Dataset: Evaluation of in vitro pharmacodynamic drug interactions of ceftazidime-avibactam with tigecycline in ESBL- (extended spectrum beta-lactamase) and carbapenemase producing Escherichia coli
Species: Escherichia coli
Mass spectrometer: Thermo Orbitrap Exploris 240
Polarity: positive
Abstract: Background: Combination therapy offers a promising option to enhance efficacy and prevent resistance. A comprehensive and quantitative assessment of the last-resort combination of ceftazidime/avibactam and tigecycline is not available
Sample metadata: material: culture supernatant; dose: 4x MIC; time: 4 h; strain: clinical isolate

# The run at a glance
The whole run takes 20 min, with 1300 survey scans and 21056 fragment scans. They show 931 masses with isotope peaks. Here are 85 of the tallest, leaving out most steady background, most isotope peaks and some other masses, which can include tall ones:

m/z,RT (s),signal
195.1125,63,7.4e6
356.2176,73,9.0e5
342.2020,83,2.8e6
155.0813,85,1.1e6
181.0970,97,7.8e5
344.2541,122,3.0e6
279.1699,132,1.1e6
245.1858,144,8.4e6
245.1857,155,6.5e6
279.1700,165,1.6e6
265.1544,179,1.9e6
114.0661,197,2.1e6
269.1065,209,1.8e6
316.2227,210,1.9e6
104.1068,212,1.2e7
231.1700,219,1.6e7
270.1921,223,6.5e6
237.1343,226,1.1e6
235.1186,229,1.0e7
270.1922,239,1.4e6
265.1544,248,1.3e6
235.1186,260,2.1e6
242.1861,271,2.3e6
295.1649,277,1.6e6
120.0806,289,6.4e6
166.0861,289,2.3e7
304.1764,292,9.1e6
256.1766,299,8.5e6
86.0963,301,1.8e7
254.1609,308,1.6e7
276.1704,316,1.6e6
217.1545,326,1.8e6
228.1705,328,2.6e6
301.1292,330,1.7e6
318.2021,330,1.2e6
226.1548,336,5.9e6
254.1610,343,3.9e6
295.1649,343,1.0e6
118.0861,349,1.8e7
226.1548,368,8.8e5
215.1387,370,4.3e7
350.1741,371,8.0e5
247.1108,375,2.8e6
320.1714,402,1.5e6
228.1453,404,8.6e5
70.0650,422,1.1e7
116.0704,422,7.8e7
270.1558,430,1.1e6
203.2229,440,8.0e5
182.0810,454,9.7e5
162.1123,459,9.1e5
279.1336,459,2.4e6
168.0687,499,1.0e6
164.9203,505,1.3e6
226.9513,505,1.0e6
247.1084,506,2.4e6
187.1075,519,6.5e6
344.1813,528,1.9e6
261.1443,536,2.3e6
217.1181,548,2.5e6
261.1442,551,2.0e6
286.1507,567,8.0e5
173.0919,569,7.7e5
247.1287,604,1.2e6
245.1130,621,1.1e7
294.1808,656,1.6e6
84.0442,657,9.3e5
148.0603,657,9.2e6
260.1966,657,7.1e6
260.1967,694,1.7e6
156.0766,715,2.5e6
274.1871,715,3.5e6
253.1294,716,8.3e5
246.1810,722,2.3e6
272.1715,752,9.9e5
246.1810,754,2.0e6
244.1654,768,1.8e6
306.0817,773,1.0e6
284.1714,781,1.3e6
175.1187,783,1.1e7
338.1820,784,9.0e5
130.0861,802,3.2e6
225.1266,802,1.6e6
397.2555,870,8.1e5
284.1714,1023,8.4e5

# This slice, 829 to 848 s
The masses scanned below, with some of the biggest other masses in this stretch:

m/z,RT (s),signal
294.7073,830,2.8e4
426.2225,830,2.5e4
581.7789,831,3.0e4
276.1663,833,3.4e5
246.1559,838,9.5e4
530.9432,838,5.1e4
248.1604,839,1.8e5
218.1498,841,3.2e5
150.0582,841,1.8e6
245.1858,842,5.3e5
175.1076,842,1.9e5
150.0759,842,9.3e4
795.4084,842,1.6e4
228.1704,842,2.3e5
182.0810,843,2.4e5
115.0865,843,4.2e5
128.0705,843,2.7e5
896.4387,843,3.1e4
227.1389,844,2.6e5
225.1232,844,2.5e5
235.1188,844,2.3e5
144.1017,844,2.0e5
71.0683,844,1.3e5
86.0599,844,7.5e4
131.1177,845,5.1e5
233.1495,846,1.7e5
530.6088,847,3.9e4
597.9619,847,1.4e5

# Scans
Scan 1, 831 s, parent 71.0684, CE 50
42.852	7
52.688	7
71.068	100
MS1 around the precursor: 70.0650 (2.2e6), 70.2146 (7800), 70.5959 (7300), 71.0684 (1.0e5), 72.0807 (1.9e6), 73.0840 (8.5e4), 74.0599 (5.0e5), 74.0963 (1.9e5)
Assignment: The ion is C4H8N+. What was isolated is the M+1 isotope of that ion.

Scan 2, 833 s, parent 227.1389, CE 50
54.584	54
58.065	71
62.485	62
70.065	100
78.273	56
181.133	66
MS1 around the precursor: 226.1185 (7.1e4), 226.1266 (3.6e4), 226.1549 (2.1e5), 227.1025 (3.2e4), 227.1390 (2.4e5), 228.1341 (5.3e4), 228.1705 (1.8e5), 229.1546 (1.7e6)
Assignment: Precursor loses CH2O2 to 181.133. The ion is C11H19N2O3+.

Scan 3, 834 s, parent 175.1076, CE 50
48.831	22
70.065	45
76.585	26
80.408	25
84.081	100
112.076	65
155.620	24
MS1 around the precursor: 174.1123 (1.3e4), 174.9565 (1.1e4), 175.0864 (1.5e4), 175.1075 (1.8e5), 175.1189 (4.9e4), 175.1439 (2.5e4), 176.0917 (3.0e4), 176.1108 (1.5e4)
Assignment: The ion is C7H15N2O3+.
Chance of each structure for C7H14N2O3 [M+H]+:
- N-epsilon-Formyl-L-lysine, NC(CCCCNC=O)C(=O)O (0.20)
- something else (0.80)

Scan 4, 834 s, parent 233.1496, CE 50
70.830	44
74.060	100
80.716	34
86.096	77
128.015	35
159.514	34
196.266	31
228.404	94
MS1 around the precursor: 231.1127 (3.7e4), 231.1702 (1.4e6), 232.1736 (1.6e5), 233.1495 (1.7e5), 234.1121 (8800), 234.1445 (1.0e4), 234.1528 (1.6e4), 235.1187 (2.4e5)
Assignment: The ion is C10H21N2O4+. Some main peaks are unassigned, so the spectrum may be mixed.

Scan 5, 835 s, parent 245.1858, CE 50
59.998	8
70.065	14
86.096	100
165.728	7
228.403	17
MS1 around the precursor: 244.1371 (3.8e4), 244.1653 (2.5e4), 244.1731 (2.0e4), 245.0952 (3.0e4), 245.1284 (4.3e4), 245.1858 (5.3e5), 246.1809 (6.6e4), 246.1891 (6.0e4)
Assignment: Tentative composition C12H25N2O3+.

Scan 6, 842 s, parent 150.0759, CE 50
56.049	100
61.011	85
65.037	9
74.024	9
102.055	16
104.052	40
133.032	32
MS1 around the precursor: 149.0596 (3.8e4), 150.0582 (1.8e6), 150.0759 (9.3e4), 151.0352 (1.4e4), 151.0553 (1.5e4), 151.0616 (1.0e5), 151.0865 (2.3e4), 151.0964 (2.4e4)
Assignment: Likely formula C5H11NO4 ([M+H]+, ion C5H12NO4+). Some main peaks are unassigned, so the spectrum may be mixed. The spectrum may be mixed.

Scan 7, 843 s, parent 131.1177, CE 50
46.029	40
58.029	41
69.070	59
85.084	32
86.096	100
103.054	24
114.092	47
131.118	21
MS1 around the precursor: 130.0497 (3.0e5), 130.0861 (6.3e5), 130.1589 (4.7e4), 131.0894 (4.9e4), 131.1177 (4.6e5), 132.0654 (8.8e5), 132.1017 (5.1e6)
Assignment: Likely formula C6H14N2O ([M+H]+, ion C6H15N2O+).
Chance of each structure for C6H14N2O [M+H]+:
- N-(5-aminopentyl)formamide, NCCCCCNC=O (0.45)
- something else (0.55)

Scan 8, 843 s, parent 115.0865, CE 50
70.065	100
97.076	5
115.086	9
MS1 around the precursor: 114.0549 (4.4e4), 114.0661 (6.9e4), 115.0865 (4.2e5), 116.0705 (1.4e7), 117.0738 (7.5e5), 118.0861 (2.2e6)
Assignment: The ion is C5H11N2O+. Class: Carboxylic acids and derivatives.
Chance of each structure:
- 3-aminopiperidin-2-one, NC1CCCNC1=O as [M+H]+ (0.27)
- Ornithine, NCCCC(N)C(=O)O as [M+H-H2O]+ (0.27)
- prolinamide, NC(=O)C1CCCN1 as [M+H]+ (0.07)
- something else (0.39)

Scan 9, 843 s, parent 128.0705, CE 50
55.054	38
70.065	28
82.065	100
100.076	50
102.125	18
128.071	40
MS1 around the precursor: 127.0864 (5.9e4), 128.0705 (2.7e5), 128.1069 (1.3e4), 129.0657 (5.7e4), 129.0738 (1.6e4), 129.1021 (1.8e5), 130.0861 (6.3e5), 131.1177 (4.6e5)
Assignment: Likely formula C6H9NO2 ([M+H]+, ion C6H10NO2+).

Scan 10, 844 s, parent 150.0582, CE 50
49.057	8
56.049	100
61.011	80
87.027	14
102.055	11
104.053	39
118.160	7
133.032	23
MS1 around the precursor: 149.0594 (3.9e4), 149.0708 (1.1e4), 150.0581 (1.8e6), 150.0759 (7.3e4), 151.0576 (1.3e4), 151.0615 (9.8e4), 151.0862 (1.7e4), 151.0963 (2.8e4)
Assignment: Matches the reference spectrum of Methionine. Formula C5H11NO2S, ion [M+H]+, structure CSCCC(N)C(=O)O.

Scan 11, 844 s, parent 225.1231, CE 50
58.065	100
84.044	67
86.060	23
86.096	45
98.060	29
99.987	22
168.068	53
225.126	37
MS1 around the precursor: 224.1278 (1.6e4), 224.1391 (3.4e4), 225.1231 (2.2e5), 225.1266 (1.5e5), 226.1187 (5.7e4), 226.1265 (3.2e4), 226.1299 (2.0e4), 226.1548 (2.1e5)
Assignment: The ion is C11H17N2O3+.

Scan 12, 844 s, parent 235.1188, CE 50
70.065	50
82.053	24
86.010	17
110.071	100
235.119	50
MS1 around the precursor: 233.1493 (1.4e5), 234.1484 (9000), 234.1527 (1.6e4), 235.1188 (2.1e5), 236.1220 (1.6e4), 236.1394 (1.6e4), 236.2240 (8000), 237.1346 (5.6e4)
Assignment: C11H14N4O2, seen as [M+H]+; assigned to Cyclo(his-pro), O=C1C(Cc2cnc[nH]2)N=C(O)C2CCCN12.
Chance of each structure for C11H14N4O2 [M+H]+:
- Cyclo(his-pro), O=C1C(Cc2cnc[nH]2)N=C(O)C2CCCN12 (0.96)
- something else (0.04)

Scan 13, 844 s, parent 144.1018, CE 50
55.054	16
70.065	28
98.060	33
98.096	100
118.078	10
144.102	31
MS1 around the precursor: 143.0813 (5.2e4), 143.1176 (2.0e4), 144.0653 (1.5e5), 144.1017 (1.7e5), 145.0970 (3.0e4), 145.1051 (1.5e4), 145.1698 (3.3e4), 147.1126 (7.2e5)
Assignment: The ion is C7H14NO2+.

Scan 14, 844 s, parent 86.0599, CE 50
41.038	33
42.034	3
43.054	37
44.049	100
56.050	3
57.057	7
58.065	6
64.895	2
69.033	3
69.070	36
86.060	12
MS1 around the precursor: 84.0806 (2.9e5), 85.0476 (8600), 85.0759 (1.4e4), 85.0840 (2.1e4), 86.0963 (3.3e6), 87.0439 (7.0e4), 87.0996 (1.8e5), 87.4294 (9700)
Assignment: Likely formula C4H7NO ([M+H]+, ion C4H8NO+).
Chance of each structure for C4H7NO [M+H]+:
- pyrrolidin-3-one, O=C1CCNC1 (0.10)
- 2-methylazetidin-3-one, CC1NCC1=O (0.03)
- something else (0.87)

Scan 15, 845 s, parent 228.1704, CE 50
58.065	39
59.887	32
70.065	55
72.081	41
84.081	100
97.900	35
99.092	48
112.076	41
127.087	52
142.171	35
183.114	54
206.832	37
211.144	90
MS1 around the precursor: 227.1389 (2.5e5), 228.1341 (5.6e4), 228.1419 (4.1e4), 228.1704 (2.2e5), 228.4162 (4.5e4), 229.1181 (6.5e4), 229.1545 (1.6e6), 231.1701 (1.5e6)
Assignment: The ion is C11H22N3O2+.

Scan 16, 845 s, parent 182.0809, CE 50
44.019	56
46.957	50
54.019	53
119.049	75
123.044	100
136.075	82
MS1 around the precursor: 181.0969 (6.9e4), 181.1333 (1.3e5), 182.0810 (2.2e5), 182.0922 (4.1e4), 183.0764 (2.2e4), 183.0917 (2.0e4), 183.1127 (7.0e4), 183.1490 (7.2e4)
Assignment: Likely formula C9H11NO3 ([M+H]+, ion C9H12NO3+).
Chance of each structure for C9H11NO3 [M+H]+:
- o-Tyrosine, NC(Cc1ccccc1O)C(=O)O (0.29)
- Tyrosine, NC(Cc1ccc(O)cc1)C(=O)O (0.10)
- 3-Hydroxyphenylalanine, NC(Cc1cccc(O)c1)C(=O)O (0.03)
- something else (0.58)

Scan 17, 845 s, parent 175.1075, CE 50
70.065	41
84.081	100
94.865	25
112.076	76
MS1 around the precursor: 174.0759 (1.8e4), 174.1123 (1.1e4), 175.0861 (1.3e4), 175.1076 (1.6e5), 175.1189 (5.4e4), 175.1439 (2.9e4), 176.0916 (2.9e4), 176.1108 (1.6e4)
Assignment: The ion is C7H15N2O3+.
Chance of each structure for C7H14N2O3 [M+H]+:
- N-epsilon-Formyl-L-lysine, NC(CCCCNC=O)C(=O)O (0.20)
- something else (0.80)

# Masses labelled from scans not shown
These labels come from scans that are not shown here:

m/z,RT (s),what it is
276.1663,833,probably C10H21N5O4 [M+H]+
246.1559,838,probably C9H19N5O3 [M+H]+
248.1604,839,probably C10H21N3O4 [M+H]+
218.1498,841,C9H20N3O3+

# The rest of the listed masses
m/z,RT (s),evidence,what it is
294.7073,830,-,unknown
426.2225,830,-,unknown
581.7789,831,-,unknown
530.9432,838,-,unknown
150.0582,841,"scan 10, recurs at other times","putatively Methionine, C5H11NO2S [M+H]+ (perhaps background, or a peak's tail)"
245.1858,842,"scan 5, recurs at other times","tentatively C12H25N2O3+ (perhaps background, or a peak's tail)"
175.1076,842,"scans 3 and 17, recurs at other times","C7H15N2O3+ (perhaps background, or a peak's tail)"
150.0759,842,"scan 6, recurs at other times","probably C5H11NO4 [M+H]+ (the spectrum may be mixed) (perhaps background, or a peak's tail)"
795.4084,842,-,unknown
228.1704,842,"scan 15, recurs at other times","C11H22N3O2+ (perhaps background, or a peak's tail)"
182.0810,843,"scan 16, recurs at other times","probably C9H11NO3 [M+H]+ (perhaps background, or a peak's tail)"
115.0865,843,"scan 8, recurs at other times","C5H11N2O+ (perhaps background, or a peak's tail)"
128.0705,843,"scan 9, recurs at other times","probably C6H9NO2 [M+H]+ (perhaps background, or a peak's tail)"
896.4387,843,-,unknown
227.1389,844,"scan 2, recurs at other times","C11H19N2O3+ (perhaps background, or a peak's tail)"
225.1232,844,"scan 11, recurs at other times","C11H17N2O3+ (perhaps background, or a peak's tail)"
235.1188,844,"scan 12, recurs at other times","Cyclo(his-pro), C11H14N4O2 [M+H]+ (perhaps background, or a peak's tail)"
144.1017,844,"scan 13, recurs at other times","C7H14NO2+ (perhaps background, or a peak's tail)"
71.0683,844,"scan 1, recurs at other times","perhaps an isotope peak of C4H8N+ (perhaps background, or a peak's tail)"
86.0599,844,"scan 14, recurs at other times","probably C4H7NO [M+H]+ (perhaps background, or a peak's tail)"
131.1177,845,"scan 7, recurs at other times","probably C6H14N2O [M+H]+ (perhaps background, or a peak's tail)"
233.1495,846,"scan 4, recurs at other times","probably C10H21N2O4+ (the spectrum may be mixed) (perhaps background, or a peak's tail)"
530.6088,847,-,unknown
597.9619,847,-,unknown